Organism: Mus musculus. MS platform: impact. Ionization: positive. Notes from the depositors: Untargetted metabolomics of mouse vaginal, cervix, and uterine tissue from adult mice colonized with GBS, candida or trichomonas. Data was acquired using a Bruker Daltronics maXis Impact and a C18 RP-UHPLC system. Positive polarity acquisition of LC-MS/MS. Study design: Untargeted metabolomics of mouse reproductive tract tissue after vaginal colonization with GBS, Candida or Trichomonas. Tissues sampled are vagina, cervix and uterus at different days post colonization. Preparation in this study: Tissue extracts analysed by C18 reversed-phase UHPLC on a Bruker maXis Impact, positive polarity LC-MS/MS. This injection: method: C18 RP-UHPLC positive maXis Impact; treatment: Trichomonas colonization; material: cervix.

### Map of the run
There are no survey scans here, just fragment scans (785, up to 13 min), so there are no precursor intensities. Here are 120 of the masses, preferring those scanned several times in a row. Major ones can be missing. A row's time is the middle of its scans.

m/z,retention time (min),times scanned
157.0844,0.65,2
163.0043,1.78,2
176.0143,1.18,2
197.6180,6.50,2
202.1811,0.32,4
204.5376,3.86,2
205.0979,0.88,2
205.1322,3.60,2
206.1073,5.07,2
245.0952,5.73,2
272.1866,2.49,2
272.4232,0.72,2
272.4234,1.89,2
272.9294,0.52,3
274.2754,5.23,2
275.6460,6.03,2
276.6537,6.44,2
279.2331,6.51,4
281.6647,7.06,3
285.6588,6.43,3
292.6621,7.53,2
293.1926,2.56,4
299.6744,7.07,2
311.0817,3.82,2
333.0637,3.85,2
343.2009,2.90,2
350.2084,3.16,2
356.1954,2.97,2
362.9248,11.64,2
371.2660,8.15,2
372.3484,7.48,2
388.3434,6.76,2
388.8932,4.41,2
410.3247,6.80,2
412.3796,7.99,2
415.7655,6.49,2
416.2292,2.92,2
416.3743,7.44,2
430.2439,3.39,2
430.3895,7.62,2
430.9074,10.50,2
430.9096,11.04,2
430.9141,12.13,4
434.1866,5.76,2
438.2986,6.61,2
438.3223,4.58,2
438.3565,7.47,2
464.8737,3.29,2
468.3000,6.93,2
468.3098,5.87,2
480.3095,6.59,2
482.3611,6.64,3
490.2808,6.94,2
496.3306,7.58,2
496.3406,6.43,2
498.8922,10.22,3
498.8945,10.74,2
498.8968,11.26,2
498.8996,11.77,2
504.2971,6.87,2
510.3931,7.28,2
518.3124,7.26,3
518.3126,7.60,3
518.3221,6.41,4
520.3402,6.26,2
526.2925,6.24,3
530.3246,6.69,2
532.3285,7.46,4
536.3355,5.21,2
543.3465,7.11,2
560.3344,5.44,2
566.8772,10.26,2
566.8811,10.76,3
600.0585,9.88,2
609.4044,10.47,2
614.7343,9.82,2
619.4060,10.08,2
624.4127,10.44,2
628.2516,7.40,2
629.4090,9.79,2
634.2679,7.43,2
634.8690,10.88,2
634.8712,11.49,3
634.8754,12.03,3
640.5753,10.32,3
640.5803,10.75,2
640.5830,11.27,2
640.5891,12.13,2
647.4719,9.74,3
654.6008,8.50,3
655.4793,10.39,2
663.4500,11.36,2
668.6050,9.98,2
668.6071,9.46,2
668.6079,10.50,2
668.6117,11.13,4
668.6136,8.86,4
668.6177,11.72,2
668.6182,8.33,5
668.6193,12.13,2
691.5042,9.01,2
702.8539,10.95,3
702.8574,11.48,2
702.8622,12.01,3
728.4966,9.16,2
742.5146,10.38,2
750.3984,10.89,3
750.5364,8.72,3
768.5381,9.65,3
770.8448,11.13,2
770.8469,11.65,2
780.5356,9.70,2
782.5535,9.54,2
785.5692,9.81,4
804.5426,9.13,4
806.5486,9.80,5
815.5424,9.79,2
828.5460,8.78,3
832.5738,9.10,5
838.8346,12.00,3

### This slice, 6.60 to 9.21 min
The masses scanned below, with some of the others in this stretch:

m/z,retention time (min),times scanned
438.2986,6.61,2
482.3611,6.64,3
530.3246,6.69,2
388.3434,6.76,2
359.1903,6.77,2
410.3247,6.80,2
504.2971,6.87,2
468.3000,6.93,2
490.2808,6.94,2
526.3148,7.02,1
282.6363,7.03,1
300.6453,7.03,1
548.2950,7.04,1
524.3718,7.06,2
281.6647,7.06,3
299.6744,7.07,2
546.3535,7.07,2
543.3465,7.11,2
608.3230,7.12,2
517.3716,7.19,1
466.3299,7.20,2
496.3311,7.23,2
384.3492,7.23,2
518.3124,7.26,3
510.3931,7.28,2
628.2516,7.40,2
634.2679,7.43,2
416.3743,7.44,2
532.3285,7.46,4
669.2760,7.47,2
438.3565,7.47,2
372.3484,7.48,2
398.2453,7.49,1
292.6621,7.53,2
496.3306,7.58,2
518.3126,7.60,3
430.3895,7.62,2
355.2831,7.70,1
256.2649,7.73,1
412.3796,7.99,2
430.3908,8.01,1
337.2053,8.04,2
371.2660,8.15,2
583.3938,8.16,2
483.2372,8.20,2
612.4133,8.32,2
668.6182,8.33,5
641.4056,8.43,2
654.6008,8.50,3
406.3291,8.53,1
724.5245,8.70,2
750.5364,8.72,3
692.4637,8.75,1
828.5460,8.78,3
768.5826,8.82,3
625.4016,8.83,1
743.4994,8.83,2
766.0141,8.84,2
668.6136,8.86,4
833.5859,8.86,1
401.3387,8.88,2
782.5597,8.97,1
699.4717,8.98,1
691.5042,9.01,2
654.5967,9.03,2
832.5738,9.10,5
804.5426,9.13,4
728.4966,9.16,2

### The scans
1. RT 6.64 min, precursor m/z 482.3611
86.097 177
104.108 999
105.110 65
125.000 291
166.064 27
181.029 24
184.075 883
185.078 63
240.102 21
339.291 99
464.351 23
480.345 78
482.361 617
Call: Likely the lipid LPC O-16:0 (C24H52NO6P, [M+H]+). (p = 0.75).
Annotated peaks: 482.361: C24H53NO6P+ (precursor); 339.291: C21H39O3+; 184.075: C5H15NO4P+; 125.000: C2H6O4P+; 104.108: C5H14NO+; 86.097: C5H12N+

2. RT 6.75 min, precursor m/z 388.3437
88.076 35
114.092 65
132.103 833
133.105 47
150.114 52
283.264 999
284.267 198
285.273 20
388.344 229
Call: [M+H]+ of C22H45NO4; probably 2-[bis(2-hydroxyethyl)amino]ethyl hexadecanoate, CCCCCCCCCCCCCCCC(=O)OCCN(CCO)CCO or a near isomer. (p = 0.71). Class: Fatty Acyls.
Annotated peaks: 388.344: C22H46NO4+ (precursor); 283.264: C18H35O2+; 150.114: C6H16NO3+; 132.103: C6H14NO2+; 114.092: C6H12NO+

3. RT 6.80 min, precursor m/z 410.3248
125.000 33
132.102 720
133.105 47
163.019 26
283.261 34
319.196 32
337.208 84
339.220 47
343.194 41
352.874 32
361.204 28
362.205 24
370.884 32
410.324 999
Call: Elutes with scan 2, and together they fit one molecule, C22H45NO4, as [M+H]+ there and [M+Na]+ here. The ion is then C22H45NNaO4+.
Annotated peaks: 410.324: C22H45NNaO4+ (precursor); 132.102: C6H14NO2+

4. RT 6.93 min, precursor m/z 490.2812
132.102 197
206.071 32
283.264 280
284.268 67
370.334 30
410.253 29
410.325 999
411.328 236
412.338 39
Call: C22H45NNaO7S+; most likely C22H45NO7S as [M+Na]+. No structure assigned. (p = 0.83).
Annotated peaks: 410.325: C22H45NNaO4+ loss of SO3; 283.264: C18H35O2+; 132.102: C6H14NO2+
Structure candidates for C22H45NO7S [M+Na]+, most likely first: CCCCCCCCCCCCCCCC(=O)OCCN(CCO)CCOS(=O)(=O)O (in silico), p=0.20; none of these, p=0.80

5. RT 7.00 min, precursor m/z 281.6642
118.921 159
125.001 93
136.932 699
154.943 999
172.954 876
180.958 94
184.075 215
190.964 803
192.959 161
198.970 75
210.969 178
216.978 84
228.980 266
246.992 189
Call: Reads as inorganic or metal-containing ion. (p = 0.80)

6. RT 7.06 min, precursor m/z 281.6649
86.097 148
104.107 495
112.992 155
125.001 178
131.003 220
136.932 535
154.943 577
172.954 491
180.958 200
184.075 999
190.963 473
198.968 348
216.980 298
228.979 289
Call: Reads as inorganic or metal-containing ion. A better scan would help confirm this. (p = 0.76)

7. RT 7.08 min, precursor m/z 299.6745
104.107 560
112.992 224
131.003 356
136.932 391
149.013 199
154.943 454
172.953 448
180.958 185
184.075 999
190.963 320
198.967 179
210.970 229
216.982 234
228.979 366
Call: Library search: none. Formula: undetermined.

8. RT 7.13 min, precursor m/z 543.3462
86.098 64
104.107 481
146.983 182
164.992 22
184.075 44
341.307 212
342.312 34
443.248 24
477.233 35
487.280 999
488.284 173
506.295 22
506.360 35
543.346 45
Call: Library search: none. Formula: undetermined.

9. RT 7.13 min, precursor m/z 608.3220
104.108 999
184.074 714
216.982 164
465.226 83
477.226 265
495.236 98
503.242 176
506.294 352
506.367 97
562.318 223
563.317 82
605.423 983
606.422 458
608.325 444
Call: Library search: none. Formula: undetermined. Neutral losses: CH2O2 to 562.318.

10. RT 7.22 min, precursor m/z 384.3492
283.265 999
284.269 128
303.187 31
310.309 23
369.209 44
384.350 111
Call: Tentative composition C23H46NO3+. (p = 0.85).
Annotated peaks: 384.350: C23H46NO3+ (precursor); 283.265: C18H35O2+

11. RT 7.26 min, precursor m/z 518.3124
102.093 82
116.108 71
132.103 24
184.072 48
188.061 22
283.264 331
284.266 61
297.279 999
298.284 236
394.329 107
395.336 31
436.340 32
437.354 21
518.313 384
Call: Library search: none. Formula: undetermined.

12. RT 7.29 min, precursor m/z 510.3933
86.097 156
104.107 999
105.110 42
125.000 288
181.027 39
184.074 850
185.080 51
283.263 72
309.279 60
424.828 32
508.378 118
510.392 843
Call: Likely the lipid LPC O-18:0 (C26H56NO6P, [M+H]+). (p = 0.77).
Annotated peaks: 510.392: C26H57NO6P+ (precursor); 283.263: C18H35O2+; 184.074: C5H15NO4P+; 125.000: C2H6O4P+; 104.107: C5H14NO+; 86.097: C5H12N+

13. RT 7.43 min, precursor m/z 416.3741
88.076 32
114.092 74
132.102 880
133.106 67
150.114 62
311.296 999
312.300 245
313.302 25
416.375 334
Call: [M+H]+ of C24H49NO4; a weak lead is CCCCCCCCCCCCCCCCCC(=O)OCCN(CCO)CCO or something close to it. (p = 0.63). Class: Fatty Acyls.
Annotated peaks: 416.375: C24H50NO4+ (precursor); 311.296: C20H39O2+; 150.114: C6H16NO3+; 132.102: C6H14NO2+; 114.092: C6H12NO+

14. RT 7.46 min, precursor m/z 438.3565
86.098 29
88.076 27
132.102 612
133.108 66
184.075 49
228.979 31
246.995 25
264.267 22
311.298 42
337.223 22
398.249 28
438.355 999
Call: Comes out with scan 13, and the two masses fit one molecule, C24H49NO4, as [M+H]+ there and [M+Na]+ here. That would make the ion C24H49NNaO4+.
Annotated peaks: 438.355: C24H49NNaO4+ (precursor); 311.298: C20H39O2+; 132.102: C6H14NO2+; 88.076: C4H10NO+; 86.098: C5H12N+
Structure candidates for C24H49NO4 [M+Na]+, most likely first: CCCCCCCCCCCCCCCCCC(=O)OCCN(CCO)CCO, p=0.46; none of these, p=0.54

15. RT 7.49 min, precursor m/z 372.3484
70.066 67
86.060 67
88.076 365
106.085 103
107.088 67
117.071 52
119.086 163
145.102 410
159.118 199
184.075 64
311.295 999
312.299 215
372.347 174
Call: [M+H]+ of C22H45NO3; a weak lead is N,N-bis(2-hydroxyethyl)octadecanamide, CCCCCCCCCCCCCCCCCC(=O)N(CCO)CCO or something close to it. (p = 0.50). Class: Fatty Acyls.
Annotated peaks: 372.347: C22H46NO3+ (precursor); 311.295: C20H39O2+ loss of C2H7NO; 159.118: C12H15+; 145.102: C11H13+; 119.086: C9H11+; 117.071: C9H9+; 88.076: C4H10NO+; 86.060: C4H8NO+; 70.066: C4H8N+
Structure candidates for C22H45NO3 [M+H]+, most likely first: N,N-bis(2-hydroxyethyl)octadecanamide, CCCCCCCCCCCCCCCCCC(=O)N(CCO)CCO, p=0.35; 2-(2-hydroxyethylamino)ethyl octadecanoate, CCCCCCCCCCCCCCCCCC(=O)OCCNCCO, p=0.04; none of these, p=0.61

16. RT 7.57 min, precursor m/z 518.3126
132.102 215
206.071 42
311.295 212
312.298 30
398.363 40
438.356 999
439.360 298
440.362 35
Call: C24H49NNaO7S+; most likely C24H49NO7S as [M+Na]+. No structure assigned. (p = 0.89).
Annotated peaks: 438.356: C24H49NNaO4+ loss of SO3; 311.295: C20H39O2+; 132.102: C6H14NO2+
Structure candidates for C24H49NO7S [M+Na]+, most likely first: CCCCCCCCCCCCCCCCCC(=O)OCCN(CCO)CCOS(=O)(=O)O (in silico), p=0.21; none of these, p=0.79

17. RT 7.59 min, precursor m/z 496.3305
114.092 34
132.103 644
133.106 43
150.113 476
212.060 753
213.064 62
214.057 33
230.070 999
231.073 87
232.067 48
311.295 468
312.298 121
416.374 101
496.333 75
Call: Appears at about the same time as scan 16, and together they fit one molecule, C24H49NO7S, as [M+Na]+ there and [M+H]+ here. That would make the ion C24H50NO7S+.
Annotated peaks: 496.333: C24H50NO7S+ (precursor); 416.374: C24H50NO4+ loss of SO3; 311.295: C20H39O2+; 230.070: C6H16NO6S+; 212.060: C6H14NO5S+; 150.113: C6H16NO3+; 132.103: C6H14NO2+
Structure candidates for C24H49NO7S [M+H]+, most likely first: CCCCCCCCCCCCCCCCCC(=O)OCCN(CCO)CCOS(=O)(=O)O (in silico), p=0.21; none of these, p=0.79

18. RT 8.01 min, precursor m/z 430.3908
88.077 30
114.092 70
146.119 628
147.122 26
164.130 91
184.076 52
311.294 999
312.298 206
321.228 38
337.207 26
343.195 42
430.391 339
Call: C25H52NO4+; most likely C25H51NO4 as [M+H]+. No structure assigned. (p = 0.90). Class: Fatty Acyls.
Annotated peaks: 430.391: C25H52NO4+ (precursor); 311.294: C20H39O2+; 164.130: C7H18NO3+; 146.119: C7H16NO2+; 114.092: C6H12NO+
Structure candidates for C25H51NO4 [M+H]+, most likely first: CCCCCCCCCCCCCCCCCC(=O)OCCN(CCO)CCCO (in silico), p=0.07; CCCCCCCCCCCCCCCCCC(=O)OCCN(CCO)CC(C)O (in silico), p=0.04; CCCCCCCCCCCCCCCCCC(=O)OCCN(C)CCOCCO (in silico), p=0.03; none of these, p=0.86

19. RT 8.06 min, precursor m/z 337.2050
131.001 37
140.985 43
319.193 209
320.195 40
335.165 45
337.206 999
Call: Tentative composition C19H30ClN2O+. A better scan would help confirm this.

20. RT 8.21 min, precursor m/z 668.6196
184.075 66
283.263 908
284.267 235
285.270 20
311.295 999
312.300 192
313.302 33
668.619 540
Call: Tentative composition C41H82NO5+.
Annotated peaks: 668.619: C41H82NO5+ (precursor); 311.295: C20H39O2+; 283.263: C18H35O2+

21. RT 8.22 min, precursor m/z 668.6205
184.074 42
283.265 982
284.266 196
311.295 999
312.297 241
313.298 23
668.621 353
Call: Tentative composition C41H82NO5+.
Annotated peaks: 668.621: C41H82NO5+ (precursor); 311.295: C20H39O2+; 283.265: C18H35O2+

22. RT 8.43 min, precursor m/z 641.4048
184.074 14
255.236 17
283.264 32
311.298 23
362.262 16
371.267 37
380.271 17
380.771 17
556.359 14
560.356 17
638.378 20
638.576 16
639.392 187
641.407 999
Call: Tentative composition C36H58NaO8+. A better scan would help confirm this.

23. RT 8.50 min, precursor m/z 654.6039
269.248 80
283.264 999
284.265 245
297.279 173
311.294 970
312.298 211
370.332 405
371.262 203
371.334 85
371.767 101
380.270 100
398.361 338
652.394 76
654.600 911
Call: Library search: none. Candidate ion formulas, none certain: C40H80NO5+ 0.70. If C40H80NO5+: fragment formulas: 370.332 C22H44NO3+, 311.294 C20H39O2+, 297.279 C19H37O2+, 283.264 C18H35O2+, 269.248 C17H33O2+.

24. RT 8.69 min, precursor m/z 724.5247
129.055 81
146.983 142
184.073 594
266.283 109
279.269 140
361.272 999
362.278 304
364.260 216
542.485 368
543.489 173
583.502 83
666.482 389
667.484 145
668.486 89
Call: Composition C41H75NO7P+; not identified further.

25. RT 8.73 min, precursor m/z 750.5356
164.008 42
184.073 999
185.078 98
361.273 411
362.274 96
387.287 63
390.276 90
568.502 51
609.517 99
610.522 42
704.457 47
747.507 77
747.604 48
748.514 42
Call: Tentative composition C41H78NNaO7P+. Another ion of the same compound would help confirm this. (p = 0.69).
Annotated peaks: 387.287: C23H40NaO3+; 361.273: C21H38NaO3+; 164.008: C2H8NNaO4P+

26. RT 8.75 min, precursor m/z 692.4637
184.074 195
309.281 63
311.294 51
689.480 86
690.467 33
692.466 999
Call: Tentative composition C39H67NO7P+. (p = 0.87). Class: Glycerophospholipids. A better scan would help confirm this.
Annotated peaks: 692.466: C39H67NO7P+ (precursor); 309.281: C20H37O2+; 184.074: C5H15NO4P+

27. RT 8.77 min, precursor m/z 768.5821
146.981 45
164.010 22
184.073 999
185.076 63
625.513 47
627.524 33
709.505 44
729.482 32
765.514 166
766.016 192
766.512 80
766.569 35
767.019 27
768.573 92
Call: Tentative composition C44H81NO7P+. The selected precursor is its M+2 isotope peak. (p = 0.80)

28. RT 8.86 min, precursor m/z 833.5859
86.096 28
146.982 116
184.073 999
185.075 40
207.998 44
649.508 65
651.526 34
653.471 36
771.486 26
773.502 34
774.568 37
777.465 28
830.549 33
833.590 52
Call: Tentative composition C48H83NO8P+. The selected precursor is its M+1 isotope peak. (p = 0.83)

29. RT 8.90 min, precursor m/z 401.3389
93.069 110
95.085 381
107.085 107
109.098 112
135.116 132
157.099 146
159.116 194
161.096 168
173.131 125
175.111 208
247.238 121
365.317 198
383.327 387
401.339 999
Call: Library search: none. Formula: undetermined.

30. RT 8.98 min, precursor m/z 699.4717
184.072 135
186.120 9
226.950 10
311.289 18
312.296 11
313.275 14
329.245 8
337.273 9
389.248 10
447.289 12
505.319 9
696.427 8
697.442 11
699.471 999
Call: Tentative composition C37H68N2O8P+. A better scan would help confirm this.

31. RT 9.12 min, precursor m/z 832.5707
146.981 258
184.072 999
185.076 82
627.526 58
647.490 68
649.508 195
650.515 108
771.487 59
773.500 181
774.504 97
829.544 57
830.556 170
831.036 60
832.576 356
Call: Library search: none. Formula: undetermined. Neutral losses: C3H9N to 773.500.

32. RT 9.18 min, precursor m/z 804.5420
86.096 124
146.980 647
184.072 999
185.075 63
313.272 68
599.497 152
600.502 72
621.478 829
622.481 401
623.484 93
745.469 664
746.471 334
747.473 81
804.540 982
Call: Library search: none. Formula: undetermined. Neutral losses: C3H9N to 745.469.

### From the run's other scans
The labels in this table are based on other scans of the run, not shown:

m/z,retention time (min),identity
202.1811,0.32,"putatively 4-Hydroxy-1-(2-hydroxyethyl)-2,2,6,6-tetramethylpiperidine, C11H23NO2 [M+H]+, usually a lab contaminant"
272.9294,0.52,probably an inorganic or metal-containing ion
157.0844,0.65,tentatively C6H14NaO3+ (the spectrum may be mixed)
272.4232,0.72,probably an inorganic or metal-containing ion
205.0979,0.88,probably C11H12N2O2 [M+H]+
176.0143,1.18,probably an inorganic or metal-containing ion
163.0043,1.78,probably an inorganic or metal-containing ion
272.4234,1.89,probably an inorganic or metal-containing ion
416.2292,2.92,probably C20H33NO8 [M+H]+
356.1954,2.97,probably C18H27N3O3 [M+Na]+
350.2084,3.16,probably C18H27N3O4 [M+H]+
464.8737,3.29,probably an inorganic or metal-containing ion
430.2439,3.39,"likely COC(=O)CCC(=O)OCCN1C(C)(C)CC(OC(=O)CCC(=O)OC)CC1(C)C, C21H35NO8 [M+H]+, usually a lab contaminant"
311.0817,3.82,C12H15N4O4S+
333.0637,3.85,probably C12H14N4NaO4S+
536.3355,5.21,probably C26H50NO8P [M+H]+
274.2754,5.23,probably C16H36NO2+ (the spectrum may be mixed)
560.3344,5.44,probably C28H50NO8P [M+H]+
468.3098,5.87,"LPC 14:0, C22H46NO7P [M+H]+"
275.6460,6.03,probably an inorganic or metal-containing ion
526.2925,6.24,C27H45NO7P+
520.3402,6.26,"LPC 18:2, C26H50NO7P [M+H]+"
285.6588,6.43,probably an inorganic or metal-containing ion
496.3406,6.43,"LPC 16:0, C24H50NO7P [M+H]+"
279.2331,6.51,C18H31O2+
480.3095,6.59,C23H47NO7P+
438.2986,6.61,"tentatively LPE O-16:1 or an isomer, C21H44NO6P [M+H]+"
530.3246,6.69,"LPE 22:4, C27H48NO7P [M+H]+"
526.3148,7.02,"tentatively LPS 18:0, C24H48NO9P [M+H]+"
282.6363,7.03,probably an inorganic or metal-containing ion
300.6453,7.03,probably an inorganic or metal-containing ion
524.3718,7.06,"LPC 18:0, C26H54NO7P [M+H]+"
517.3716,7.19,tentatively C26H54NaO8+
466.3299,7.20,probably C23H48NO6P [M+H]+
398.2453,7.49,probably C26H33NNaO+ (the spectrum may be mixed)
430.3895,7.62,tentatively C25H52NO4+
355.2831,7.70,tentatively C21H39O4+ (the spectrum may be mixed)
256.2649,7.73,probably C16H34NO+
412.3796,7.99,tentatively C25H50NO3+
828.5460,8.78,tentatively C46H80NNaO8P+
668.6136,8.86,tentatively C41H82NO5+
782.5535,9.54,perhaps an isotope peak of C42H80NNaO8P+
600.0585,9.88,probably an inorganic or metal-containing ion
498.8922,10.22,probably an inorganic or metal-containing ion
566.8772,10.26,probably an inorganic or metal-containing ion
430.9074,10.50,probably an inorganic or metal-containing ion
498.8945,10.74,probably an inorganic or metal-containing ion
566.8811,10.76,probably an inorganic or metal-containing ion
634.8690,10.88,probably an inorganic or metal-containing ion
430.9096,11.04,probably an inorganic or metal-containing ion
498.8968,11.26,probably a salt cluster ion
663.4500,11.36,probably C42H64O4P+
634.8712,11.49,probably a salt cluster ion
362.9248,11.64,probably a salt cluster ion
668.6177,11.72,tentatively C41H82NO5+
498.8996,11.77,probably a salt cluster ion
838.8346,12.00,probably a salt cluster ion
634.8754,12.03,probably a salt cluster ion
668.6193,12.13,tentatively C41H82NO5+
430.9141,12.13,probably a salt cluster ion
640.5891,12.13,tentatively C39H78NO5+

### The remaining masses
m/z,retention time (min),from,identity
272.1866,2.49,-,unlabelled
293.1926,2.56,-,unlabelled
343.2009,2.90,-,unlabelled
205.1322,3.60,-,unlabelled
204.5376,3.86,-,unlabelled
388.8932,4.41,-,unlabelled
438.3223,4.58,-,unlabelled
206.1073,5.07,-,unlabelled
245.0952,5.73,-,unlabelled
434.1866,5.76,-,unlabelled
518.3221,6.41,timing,probably [M+Na]+ of the molecule that gives 496.3406 (LPC 16:0)
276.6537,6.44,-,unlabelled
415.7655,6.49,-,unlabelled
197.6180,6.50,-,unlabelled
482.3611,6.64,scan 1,"likely LPC O-16:0, C24H52NO6P [M+H]+"
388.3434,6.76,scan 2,"likely 2-[bis(2-hydroxyethyl)amino]ethyl hexadecanoate or an isomer, C22H45NO4 [M+H]+, usually a lab contaminant"
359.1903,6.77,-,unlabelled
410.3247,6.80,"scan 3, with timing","probably [M+Na]+ of the molecule that gives 388.3434 (C22H45NO4), usually a lab contaminant"
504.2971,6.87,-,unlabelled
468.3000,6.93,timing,probably [M+H]+ of the molecule that gives 490.2808 (C22H45NO7S)
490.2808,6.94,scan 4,probably C22H45NO7S [M+Na]+
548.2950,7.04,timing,probably [M+Na]+ of the molecule that gives 526.3148 (tentatively LPS 18:0)
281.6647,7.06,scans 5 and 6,probably an inorganic or metal-containing ion
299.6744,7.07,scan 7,unlabelled
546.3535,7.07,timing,probably [M+Na]+ of the molecule that gives 524.3718 (LPC 18:0)
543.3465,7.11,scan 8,unlabelled
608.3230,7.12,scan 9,unlabelled
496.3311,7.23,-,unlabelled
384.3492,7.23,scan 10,tentatively C23H46NO3+
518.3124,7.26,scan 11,unlabelled
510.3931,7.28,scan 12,"likely LPC O-18:0, C26H56NO6P [M+H]+"
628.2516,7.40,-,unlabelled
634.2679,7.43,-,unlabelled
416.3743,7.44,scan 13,"tentatively CCCCCCCCCCCCCCCCCC(=O)OCCN(CCO)CCO or an isomer, C24H49NO4 [M+H]+, usually a lab contaminant"
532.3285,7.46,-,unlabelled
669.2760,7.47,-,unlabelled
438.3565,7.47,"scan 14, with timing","probably [M+Na]+ of the molecule that gives 416.3743 (tentatively CCCCCCCCCCCCCCCCCC(=O)OCCN(CCO)CCO or an isomer), usually a lab contaminant"
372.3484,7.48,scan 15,"tentatively N,N-bis(2-hydroxyethyl)octadecanamide or an isomer, C22H45NO3 [M+H]+, usually a lab contaminant"
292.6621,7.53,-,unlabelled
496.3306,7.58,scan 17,probably C24H49NO7S [M+H]+
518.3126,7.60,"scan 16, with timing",probably [M+Na]+ of the molecule that gives 496.3306 (C24H49NO7S)
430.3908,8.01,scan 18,probably C25H51NO4 [M+H]+
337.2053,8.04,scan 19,tentatively C19H30ClN2O+
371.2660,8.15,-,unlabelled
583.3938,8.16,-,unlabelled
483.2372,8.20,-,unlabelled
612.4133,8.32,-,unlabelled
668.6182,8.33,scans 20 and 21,tentatively C41H82NO5+
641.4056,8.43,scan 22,tentatively C36H58NaO8+
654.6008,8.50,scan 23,unlabelled
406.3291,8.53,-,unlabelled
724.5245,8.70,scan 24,probably C41H75NO7P+
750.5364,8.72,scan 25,tentatively C41H78NNaO7P+
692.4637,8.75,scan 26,tentatively C39H67NO7P+
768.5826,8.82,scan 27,perhaps an isotope peak of C44H81NO7P+
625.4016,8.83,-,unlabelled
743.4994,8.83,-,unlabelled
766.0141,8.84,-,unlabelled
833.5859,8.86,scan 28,perhaps an isotope peak of C48H83NO8P+
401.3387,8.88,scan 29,unlabelled
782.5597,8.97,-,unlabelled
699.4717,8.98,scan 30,tentatively C37H68N2O8P+
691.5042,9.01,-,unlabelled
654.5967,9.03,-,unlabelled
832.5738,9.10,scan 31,unlabelled
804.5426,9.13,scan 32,unlabelled
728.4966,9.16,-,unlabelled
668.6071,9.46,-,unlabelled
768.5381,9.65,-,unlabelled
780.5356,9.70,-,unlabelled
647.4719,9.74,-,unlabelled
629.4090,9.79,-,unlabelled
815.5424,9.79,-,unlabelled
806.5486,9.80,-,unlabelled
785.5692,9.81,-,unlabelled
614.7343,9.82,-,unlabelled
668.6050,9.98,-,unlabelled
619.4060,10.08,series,"probably a PEG-type polymer or detergent, in a series with steps of C2H4O"
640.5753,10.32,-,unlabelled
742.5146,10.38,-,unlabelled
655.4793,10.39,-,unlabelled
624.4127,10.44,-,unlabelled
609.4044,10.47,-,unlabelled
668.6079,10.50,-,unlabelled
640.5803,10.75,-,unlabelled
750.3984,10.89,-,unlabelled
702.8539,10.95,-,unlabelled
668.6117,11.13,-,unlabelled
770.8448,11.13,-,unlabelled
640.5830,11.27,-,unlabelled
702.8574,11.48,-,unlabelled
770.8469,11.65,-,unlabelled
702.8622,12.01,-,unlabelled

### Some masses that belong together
- At 6.43 min, 2 masses probably come from one molecule, LPC 16:0 (C24H50NO7P): 496.3406 [M+H]+ and 518.3221 [M+Na]+.
- At 6.76 min, 2 masses probably come from one molecule, likely 2-[bis(2-hydroxyethyl)amino]ethyl hexadecanoate or an isomer (C22H45NO4), usually a lab contaminant: 388.3434 [M+H]+ and 410.3247 [M+Na]+.
- At 6.94 min, 2 masses probably come from one molecule, C22H45NO7S: 490.2808 [M+Na]+ and 468.3000 [M+H]+.
- At 7.02 min, 2 masses probably come from one molecule, tentatively LPS 18:0 (C24H48NO9P): 526.3148 [M+H]+ and 548.2950 [M+Na]+.
- At 7.06 min, 2 masses probably come from one molecule, LPC 18:0 (C26H54NO7P): 524.3718 [M+H]+ and 546.3535 [M+Na]+.
- At 7.44 min, 2 masses probably come from one molecule, tentatively CCCCCCCCCCCCCCCCCC(=O)OCCN(CCO)CCO or an isomer (C24H49NO4), usually a lab contaminant: 416.3743 [M+H]+ and 438.3565 [M+Na]+.
- At 7.58 min, 2 masses probably come from one molecule, C24H49NO7S: 496.3306 [M+H]+ and 518.3126 [M+Na]+.